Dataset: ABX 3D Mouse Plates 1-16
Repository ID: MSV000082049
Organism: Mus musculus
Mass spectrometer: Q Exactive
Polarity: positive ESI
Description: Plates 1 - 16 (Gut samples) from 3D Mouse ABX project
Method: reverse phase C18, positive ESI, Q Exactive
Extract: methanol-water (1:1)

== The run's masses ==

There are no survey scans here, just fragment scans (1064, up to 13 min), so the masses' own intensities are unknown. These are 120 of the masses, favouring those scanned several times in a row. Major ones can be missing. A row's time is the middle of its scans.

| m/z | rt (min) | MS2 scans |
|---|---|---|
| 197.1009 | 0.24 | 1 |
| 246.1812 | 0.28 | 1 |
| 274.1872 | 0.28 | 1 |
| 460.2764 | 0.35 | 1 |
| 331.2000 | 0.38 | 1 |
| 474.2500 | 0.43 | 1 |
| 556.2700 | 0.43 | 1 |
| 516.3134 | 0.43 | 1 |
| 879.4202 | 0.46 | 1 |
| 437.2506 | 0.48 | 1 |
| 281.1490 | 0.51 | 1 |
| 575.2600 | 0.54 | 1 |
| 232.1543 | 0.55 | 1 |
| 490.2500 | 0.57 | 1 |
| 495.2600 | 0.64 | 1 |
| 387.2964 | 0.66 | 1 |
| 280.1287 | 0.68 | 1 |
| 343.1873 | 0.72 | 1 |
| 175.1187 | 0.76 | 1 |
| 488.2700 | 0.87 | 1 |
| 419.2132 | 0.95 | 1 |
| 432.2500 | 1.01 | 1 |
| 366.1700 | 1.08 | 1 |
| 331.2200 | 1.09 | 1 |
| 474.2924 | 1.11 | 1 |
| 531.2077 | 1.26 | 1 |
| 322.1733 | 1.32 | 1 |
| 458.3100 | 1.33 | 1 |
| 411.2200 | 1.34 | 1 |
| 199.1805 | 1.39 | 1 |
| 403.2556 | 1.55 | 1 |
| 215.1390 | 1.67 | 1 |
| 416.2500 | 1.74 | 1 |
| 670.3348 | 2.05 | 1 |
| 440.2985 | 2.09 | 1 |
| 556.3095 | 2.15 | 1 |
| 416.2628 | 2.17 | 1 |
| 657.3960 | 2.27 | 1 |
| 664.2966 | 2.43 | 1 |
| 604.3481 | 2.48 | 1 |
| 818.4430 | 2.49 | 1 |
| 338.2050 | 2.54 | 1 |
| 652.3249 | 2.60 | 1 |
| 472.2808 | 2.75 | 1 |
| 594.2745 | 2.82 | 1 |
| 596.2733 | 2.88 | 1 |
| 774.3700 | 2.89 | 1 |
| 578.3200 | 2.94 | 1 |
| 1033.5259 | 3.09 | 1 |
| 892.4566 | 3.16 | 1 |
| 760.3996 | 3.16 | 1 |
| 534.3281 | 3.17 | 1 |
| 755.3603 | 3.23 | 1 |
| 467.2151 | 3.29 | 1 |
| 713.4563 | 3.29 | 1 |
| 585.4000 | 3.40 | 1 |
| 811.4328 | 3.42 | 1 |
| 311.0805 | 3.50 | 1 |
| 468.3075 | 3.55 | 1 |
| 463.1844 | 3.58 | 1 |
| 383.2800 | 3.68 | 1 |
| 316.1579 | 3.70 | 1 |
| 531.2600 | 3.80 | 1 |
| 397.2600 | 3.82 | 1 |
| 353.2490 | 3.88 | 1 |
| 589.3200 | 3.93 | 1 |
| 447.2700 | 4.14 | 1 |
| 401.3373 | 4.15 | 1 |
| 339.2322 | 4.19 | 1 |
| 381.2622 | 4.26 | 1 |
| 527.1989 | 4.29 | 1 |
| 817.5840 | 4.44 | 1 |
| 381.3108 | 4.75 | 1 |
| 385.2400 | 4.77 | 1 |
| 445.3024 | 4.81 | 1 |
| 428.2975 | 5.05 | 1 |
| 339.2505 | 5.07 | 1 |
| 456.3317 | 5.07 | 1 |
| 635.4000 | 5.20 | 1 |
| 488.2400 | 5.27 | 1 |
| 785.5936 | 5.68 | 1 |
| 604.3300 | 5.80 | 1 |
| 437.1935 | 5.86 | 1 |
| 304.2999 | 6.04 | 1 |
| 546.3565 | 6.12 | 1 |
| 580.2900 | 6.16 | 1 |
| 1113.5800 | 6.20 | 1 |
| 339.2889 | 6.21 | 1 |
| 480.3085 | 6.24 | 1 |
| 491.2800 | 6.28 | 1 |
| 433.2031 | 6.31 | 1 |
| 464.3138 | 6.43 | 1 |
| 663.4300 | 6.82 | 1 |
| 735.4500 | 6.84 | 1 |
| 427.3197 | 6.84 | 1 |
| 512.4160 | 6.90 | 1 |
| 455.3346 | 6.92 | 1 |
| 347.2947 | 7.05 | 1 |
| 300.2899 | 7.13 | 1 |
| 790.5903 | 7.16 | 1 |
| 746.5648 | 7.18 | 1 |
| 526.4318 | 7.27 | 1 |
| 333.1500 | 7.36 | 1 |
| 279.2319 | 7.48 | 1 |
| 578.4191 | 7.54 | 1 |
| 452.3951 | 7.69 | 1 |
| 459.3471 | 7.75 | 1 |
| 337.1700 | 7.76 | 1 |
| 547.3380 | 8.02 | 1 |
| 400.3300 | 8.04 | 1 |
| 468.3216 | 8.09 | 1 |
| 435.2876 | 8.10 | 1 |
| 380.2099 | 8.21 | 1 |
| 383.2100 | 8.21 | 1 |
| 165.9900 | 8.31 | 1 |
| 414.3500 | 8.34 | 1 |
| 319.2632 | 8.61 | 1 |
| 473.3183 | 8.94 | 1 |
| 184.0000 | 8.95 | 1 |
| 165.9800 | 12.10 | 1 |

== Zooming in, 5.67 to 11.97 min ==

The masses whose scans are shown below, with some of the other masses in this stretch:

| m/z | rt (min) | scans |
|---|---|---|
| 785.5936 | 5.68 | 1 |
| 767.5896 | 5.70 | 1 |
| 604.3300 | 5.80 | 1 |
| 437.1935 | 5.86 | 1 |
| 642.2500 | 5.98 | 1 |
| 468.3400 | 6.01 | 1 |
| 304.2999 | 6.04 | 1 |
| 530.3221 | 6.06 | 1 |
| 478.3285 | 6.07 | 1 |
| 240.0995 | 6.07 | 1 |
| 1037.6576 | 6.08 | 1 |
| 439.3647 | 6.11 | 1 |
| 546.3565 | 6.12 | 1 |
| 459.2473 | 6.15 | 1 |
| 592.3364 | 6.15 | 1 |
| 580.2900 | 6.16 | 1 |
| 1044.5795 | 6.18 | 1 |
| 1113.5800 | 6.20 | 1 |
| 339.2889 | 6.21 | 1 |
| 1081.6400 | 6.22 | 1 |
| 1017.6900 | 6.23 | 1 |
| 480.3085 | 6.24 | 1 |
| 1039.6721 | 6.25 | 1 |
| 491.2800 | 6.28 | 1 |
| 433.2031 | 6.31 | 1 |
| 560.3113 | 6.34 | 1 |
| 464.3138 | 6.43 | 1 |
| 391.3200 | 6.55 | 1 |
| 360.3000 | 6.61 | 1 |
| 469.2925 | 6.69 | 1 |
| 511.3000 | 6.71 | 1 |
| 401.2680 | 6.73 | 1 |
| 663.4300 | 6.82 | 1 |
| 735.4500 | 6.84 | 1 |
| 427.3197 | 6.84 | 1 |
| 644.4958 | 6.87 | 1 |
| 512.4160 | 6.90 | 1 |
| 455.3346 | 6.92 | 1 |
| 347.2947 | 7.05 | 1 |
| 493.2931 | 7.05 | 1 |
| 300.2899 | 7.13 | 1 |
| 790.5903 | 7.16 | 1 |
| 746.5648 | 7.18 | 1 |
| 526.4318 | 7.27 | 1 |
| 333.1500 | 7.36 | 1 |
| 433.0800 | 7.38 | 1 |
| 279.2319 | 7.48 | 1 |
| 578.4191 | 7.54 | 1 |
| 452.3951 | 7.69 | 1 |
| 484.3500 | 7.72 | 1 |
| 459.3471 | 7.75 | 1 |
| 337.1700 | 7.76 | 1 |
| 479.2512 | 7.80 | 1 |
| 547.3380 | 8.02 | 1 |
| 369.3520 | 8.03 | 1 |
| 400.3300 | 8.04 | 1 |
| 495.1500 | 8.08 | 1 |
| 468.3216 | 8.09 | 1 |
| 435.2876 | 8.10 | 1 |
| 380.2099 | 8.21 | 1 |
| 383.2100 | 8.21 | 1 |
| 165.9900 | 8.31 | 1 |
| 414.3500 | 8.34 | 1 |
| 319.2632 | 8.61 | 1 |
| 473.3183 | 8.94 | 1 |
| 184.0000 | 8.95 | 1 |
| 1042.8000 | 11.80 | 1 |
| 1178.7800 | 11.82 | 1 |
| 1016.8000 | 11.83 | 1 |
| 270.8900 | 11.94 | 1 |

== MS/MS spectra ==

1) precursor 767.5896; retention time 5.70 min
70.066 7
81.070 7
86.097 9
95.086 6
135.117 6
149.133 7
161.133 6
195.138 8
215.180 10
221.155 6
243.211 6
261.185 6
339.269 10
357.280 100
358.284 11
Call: Small ions: 161.133 C12H17+, 149.133 C11H17+, 135.117 C10H15+, 95.086 C7H11+, 86.097 C5H12N+, 81.070 C6H9+, 70.066 C4H8N+. No formula scored well. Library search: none.

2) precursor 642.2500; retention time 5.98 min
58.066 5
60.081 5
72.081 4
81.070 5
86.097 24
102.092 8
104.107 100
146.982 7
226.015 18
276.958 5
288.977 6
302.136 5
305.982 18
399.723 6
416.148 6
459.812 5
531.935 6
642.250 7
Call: Small ions: 104.107 C5H14NO+, 102.092 C5H12NO+, 86.097 C5H12N+, 60.081 C3H10N+, 58.066 C3H8N+. Commonly read as 104.107 (choline), 86.097 (leucine or isoleucine immonium), though other structures fit. No formula scored well. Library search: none.

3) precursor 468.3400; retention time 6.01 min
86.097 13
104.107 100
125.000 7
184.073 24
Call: Small ions: 104.107 C5H14NO+, 86.097 C5H12N+. Commonly read as 104.107 (choline), though other structures fit. No formula scored well. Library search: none.

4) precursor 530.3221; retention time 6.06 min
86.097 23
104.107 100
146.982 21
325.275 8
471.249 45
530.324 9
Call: Tentatively the lipid LPC 17:1 (C25H50NO7P, [M+Na]+). Confidence 0.66.
Fragment ions: 530.324 = C25H50NNaO7P+ (precursor) | 471.249 = C22H41NaO7P+ | 325.275 = C20H37O3+ | 146.982 = C2H5NaO4P+ | 104.107 = C5H14NO+ | 86.097 = C5H12N+

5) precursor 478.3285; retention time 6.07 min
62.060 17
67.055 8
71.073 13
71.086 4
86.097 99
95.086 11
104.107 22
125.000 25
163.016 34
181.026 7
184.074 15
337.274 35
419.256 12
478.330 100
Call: Likely the lipid LPC 16:0 (C24H50NO7P, [M+H-H2O]+). Confidence 0.80.
Fragment ions: 478.330 = C24H49NO6P+ (precursor) | 419.256 = C21H40O6P+ | 337.274 = C21H37O3+ | 184.074 = C5H15NO4P+ | 181.026 = C5H10O5P+ | 163.016 = C5H8O4P+ | 125.000 = C2H6O4P+ | 104.107 = C5H14NO+ | 95.086 = C7H11+ | 86.097 = C5H12N+ | 71.086 = C5H11+ | 67.055 = C5H7+ | 62.060 = C2H8NO+

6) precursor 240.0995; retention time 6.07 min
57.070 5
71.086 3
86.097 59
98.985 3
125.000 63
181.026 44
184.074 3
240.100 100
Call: Tentatively C[N+](C)(C)CCOP(=O)(O)OCCC=O or a related isomer (C8H19NO5P, [M]+). Confidence 0.50. Class: Organic phosphoric acids and derivatives.
Fragment ions: 240.100 = C8H19NO5P+ (precursor) | 184.074 = C5H15NO4P+ | 181.026 = C5H10O5P+ | 125.000 = C2H6O4P+ | 98.985 = H4O4P+ | 86.097 = C5H12N+ | 71.086 = C5H11+ | 57.070 = C4H9+

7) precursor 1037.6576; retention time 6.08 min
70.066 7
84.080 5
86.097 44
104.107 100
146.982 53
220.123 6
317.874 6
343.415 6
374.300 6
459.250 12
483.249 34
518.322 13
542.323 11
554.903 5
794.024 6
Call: Comes out with scan 4, and the two masses fit one molecule, C25H50NO7P, as [M+Na]+ there and [2M+Na]+ here. Tentatively the lipid LPC 17:1 (C25H50NO7P, [2M+Na]+). This ion alone may not settle the call. Confidence 0.68.
Fragment ions: 518.322 = C24H50NNaO7P+ | 146.982 = C2H5NaO4P+ | 104.107 = C5H14NO+ | 86.097 = C5H12N+ | 84.080 = C5H10N+ | 70.066 = C4H8N+

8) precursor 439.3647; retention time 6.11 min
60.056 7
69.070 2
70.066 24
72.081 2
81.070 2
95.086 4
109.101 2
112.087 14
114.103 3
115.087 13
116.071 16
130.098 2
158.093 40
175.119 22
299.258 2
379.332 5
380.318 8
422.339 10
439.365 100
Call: Tentatively the lipid FA 18:1 amide of arginine (C24H46N4O3, [M+H]+). Confidence 0.53.
Fragment ions: 439.365 = C24H47N4O3+ (precursor) | 422.339 = C24H44N3O3+ | 380.318 = C23H42NO3+ | 379.332 = C23H43N2O2+ | 299.258 = C18H35O3+ | 175.119 = C6H15N4O2+ | 158.093 = C6H12N3O2+ | 130.098 = C5H12N3O+ | 116.071 = C5H10NO2+ | 115.087 = C5H11N2O+ | 114.103 = C5H12N3+ | 112.087 = C5H10N3+ | 109.101 = C8H13+ | 95.086 = C7H11+ | 81.070 = C6H9+ | 72.081 = C4H10N+ | 70.066 = C4H8N+ | 69.070 = C5H9+

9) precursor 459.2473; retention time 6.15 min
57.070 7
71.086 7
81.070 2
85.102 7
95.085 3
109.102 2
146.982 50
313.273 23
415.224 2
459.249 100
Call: Tentative composition C21H41NaO7P+. Confidence 0.59. Class: Glycerophospholipids.
Fragment ions: 459.249 = C21H41NaO7P+ (precursor) | 146.982 = C2H5NaO4P+ | 109.102 = C8H13+ | 95.085 = C7H11+ | 85.102 = C6H13+ | 81.070 = C6H9+ | 71.086 = C5H11+ | 57.070 = C4H9+
Candidates for C21H41O7P [M+Na]+, with the chance of each: 0.12 CCCCCCCCCCCCCCCC(=O)OCC(O)COP1(=O)OCCO1 (in silico) | 0.88 something else

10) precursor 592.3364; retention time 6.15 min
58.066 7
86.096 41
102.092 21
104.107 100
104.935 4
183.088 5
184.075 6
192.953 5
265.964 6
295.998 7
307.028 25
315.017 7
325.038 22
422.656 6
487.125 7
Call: Tentatively the lipid LPC 22:5 (C30H52NO7P, [M+Na]+). Confidence 0.58.
Fragment ions: 192.953 = C4H2O7P+ | 184.075 = C12H10NO+ | 104.107 = C5H14NO+ | 102.092 = C5H12NO+ | 86.096 = C5H12N+ | 58.066 = C3H8N+

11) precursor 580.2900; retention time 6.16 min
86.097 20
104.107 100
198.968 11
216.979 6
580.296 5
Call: Small ions: 104.107 C5H14NO+, 86.097 C5H12N+. Commonly read as 104.107 (choline), 86.097 (leucine or isoleucine immonium), though other structures fit. Candidate ion formulas, none certain: C25H46N3O10S+, score 0.11. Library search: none.

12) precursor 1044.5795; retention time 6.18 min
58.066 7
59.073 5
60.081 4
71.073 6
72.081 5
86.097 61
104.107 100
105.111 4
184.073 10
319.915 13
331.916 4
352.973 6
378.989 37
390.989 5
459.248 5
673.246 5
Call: Small ions: 104.107 C5H14NO+, 86.097 C5H12N+, 58.066 C3H8N+. Commonly read as 104.107 (choline), though other structures fit. No formula scored well. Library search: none.

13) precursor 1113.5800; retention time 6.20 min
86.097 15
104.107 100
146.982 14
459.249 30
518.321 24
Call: Small ions: 104.107 C5H14NO+, 86.097 C5H12N+. Commonly read as 104.107 (choline), though other structures fit. No formula scored well. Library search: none.

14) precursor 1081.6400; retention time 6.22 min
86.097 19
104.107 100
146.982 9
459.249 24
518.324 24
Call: Small ions: 104.107 C5H14NO+, 86.097 C5H12N+. Commonly read as 104.107 (choline), though other structures fit. No formula scored well. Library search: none.

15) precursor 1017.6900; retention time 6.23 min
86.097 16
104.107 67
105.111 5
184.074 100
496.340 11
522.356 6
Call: Small ions: 104.107 C5H14NO+, 86.097 C5H12N+. Commonly read as 104.107 (choline), though other structures fit. No formula scored well. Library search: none.

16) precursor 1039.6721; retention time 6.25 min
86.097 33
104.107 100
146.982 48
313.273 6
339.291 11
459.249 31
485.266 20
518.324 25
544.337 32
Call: Likely the lipid LPC 18:2 (C26H50NO7P, [2M+H]+). This ion alone may not settle the call. Confidence 0.87.
Fragment ions: 518.324 = C26H49NO7P+ | 313.273 = C19H37O3+ | 104.107 = C5H14NO+ | 86.097 = C5H12N+

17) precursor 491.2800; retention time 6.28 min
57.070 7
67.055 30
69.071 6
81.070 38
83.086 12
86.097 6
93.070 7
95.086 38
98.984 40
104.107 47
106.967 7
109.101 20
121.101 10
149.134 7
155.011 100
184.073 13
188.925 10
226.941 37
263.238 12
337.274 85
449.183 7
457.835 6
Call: Small ions: 121.101 C9H13+, 109.101 C8H13+, 104.107 C5H14NO+, 95.086 C7H11+, 93.070 C7H9+, 86.097 C5H12N+, 83.086 C6H11+, 81.070 C6H9+, 69.071 C5H9+, 67.055 C5H7+, 57.070 C4H9+. Commonly read as 104.107 (choline), though other structures fit. No formula scored well. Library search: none.

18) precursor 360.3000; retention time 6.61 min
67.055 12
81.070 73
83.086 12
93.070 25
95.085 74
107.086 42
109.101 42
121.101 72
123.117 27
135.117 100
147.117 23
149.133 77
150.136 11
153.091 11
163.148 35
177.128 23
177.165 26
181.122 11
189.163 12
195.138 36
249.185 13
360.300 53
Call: Small ions: 163.148 C12H19+, 149.133 C11H17+, 147.117 C11H15+, 135.117 C10H15+, 123.117 C9H15+, 121.101 C9H13+, 109.101 C8H13+, 107.086 C8H11+, 95.085 C7H11+, 93.070 C7H9+, 83.086 C6H11+, 81.070 C6H9+, 67.055 C5H7+. Candidate ion formulas, none certain: C22H38N3O+, score 0.14. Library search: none.

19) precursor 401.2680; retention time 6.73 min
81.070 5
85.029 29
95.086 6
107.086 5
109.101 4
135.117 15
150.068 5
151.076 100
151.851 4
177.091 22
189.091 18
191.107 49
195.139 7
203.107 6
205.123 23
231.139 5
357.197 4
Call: Tentatively 11'-carboxy-gamma-tocotrienol, CC(=CCCC1(C)CCc2cc(O)c(C)c(C)c2O1)CCC=C(C)CCC(=O)O (C25H36O4, [M+H]+). Confidence 0.50. Class: Prenol lipids.
Fragment ions: 205.123 = C13H17O2+ | 203.107 = C13H15O2+ | 195.139 = C12H19O2+ | 191.107 = C12H15O2+ | 189.091 = C12H13O2+ | 177.091 = C11H13O2+ | 151.076 = C9H11O2+ | 135.117 = C10H15+ | 109.101 = C8H13+ | 107.086 = C8H11+ | 95.086 = C7H11+ | 85.029 = C4H5O2+ | 81.070 = C6H9+
Candidates for C25H36O4 [M+H]+, with the chance of each: 0.50 11'-carboxy-gamma-tocotrienol, CC(=CCCC1(C)CCc2cc(O)c(C)c(C)c2O1)CCC=C(C)CCC(=O)O | 0.08 CCCOC(=O)C(C)=CCCC(C)=CCCC1(C)CCc2cc(O)cc(C)c2O1 | 0.42 something else

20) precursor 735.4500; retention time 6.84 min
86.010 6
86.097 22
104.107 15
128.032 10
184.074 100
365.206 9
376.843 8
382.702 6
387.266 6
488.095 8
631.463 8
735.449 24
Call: Small ions: 104.107 C5H14NO+, 86.097 C5H12N+. No formula scored well. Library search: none.

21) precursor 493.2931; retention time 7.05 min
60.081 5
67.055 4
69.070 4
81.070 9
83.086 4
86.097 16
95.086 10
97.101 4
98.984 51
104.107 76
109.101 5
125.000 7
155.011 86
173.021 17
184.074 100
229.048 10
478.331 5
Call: Small ions: 109.101 C8H13+, 104.107 C5H14NO+, 95.086 C7H11+, 86.097 C5H12N+, 81.070 C6H9+. Commonly read as 104.107 (choline), though other structures fit. No formula scored well. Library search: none.

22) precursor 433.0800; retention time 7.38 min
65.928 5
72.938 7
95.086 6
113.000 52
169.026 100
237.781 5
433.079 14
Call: Small ions: 95.086 C7H11+. Candidate ion formulas, none certain: C11H22NaO16+, score 0.15. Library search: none.

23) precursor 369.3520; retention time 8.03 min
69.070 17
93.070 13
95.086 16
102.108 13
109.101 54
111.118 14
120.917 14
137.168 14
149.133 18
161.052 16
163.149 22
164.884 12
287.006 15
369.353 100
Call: Ion formula C27H45+; adduct and structure open. Confidence 0.98. Class: Steroids and steroid derivatives. This scan alone may not settle the call.
Fragment ions: 369.353 = C27H45+ (precursor) | 163.149 = C12H19+ | 149.133 = C11H17+ | 109.101 = C8H13+ | 95.086 = C7H11+ | 93.070 = C7H9+ | 69.070 = C5H9+
Candidates, with the chance of each: 0.16 Cholestan-3-One, CC(C)CCCC(C)C1CCC2C3CCC4CC(=O)CCC4(C)C3CCC12C as [M+H-H2O]+ | 0.06 5-beta-cholestan-3-beta,6-beta-diol, CC(C)CCCC(C)C1CCC2C3CC(O)C4CC(O)CCC4(C)C3CCC12C as [M+H-2H2O]+ | 0.06 5beta-cholestane-3alpha,7alpha-diol, CC(C)CCCC(C)C1CCC2C3C(O)CC4CC(O)CCC4(C)C3CCC12C as [M+H-2H2O]+ | 0.05 5alpha-Hydroxycholesterol, CC(C)CCCC(C)C1CCC2C3CCC4(O)CC(O)CCC4(C)C3CCC12C as [M+H-2H2O]+ | 0.05 CC(C)CCCC(C)C1CCC2C3CCC4CC(O)CC(O)C4(C)C3CCC12C as [M+H-2H2O]+ | 0.62 something else

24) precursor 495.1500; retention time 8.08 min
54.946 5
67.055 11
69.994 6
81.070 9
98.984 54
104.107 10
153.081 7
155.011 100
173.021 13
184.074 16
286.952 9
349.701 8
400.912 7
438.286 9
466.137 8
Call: Small ions: 104.107 C5H14NO+, 81.070 C6H9+, 67.055 C5H7+. No formula scored well. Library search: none.

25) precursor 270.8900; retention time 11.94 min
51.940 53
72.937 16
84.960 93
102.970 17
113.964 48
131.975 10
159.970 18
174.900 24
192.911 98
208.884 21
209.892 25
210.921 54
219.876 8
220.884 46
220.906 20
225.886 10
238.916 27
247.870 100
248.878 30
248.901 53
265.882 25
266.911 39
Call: Reads as inorganic or metal-containing ion. Confidence 0.80.

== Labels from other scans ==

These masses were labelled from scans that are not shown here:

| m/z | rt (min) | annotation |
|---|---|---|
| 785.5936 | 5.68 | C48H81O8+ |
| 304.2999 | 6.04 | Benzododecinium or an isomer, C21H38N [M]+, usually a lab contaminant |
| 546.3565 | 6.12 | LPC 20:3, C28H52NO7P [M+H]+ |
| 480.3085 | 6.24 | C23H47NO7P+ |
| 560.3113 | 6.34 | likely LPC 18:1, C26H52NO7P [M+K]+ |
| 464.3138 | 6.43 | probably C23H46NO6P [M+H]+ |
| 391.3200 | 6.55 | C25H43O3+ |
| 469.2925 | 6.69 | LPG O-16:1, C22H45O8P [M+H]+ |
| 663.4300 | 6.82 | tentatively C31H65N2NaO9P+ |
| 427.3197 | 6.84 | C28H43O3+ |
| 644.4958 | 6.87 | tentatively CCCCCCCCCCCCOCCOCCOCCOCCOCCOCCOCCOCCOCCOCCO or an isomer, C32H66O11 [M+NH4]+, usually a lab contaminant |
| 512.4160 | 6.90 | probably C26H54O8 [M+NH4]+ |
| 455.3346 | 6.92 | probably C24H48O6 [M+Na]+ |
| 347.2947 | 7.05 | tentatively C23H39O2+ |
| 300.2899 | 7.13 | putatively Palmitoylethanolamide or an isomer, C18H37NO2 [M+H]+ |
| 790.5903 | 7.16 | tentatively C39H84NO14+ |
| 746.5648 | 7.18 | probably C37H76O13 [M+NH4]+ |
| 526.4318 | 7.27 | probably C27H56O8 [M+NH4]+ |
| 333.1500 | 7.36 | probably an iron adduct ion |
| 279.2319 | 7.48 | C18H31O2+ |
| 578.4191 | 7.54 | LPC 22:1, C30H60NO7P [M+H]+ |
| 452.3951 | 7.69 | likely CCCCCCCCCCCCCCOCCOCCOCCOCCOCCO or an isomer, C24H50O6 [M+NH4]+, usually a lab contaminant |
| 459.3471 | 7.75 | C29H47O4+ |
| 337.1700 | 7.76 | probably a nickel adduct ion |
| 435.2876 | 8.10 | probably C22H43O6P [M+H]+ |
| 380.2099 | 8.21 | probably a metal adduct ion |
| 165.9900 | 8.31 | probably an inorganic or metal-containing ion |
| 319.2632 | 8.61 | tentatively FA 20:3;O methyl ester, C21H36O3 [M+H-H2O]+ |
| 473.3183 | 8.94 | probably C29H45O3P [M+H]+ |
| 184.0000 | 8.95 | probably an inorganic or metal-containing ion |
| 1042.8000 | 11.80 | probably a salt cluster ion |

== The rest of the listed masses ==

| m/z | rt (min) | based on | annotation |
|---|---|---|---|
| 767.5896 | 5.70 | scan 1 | not assigned |
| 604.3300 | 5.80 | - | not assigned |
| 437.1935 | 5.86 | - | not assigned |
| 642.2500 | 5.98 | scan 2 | not assigned |
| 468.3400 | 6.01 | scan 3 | not assigned |
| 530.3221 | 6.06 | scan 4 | tentatively LPC 17:1, C25H50NO7P [M+Na]+, often an added standard |
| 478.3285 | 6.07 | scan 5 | likely LPC 16:0, C24H50NO7P [M+H-H2O]+ |
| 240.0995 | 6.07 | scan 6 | tentatively C[N+](C)(C)CCOP(=O)(O)OCCC=O or an isomer, C8H19NO5P [M]+ |
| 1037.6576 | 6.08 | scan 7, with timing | probably [2M+Na]+ of the molecule that gives 530.3221 (tentatively LPC 17:1), often an added standard |
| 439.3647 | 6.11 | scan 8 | tentatively FA 18:1 amide of arginine, C24H46N4O3 [M+H]+ |
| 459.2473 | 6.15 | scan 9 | tentatively C21H41NaO7P+ |
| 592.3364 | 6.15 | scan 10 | tentatively LPC 22:5, C30H52NO7P [M+Na]+ |
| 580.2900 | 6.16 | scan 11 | not assigned |
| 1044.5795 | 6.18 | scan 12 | not assigned |
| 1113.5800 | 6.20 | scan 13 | not assigned |
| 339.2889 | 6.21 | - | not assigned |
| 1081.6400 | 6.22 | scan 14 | not assigned |
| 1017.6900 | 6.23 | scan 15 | not assigned |
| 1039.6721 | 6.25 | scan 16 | likely LPC 18:2, C26H50NO7P [2M+H]+ |
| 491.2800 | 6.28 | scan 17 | not assigned |
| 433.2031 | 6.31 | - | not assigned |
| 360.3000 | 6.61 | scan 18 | not assigned |
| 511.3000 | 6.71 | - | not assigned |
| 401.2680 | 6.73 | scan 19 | tentatively 11'-carboxy-gamma-tocotrienol, C25H36O4 [M+H]+ |
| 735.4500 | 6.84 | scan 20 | not assigned |
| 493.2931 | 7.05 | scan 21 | not assigned |
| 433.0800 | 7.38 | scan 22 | not assigned |
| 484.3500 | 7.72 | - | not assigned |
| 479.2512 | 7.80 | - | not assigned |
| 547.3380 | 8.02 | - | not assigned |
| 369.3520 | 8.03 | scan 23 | probably C27H45+ |
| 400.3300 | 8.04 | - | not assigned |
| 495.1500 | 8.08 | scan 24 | not assigned |
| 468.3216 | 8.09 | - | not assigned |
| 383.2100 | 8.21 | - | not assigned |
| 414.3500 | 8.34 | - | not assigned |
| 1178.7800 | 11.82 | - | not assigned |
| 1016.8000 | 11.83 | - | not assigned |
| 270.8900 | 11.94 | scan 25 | probably an inorganic or metal-containing ion |

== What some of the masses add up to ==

- At 6.06 min, 2 masses probably come from one molecule, tentatively LPC 17:1 (C25H50NO7P), often an added standard: 530.3221 [M+Na]+ and 1037.6576 [2M+Na]+.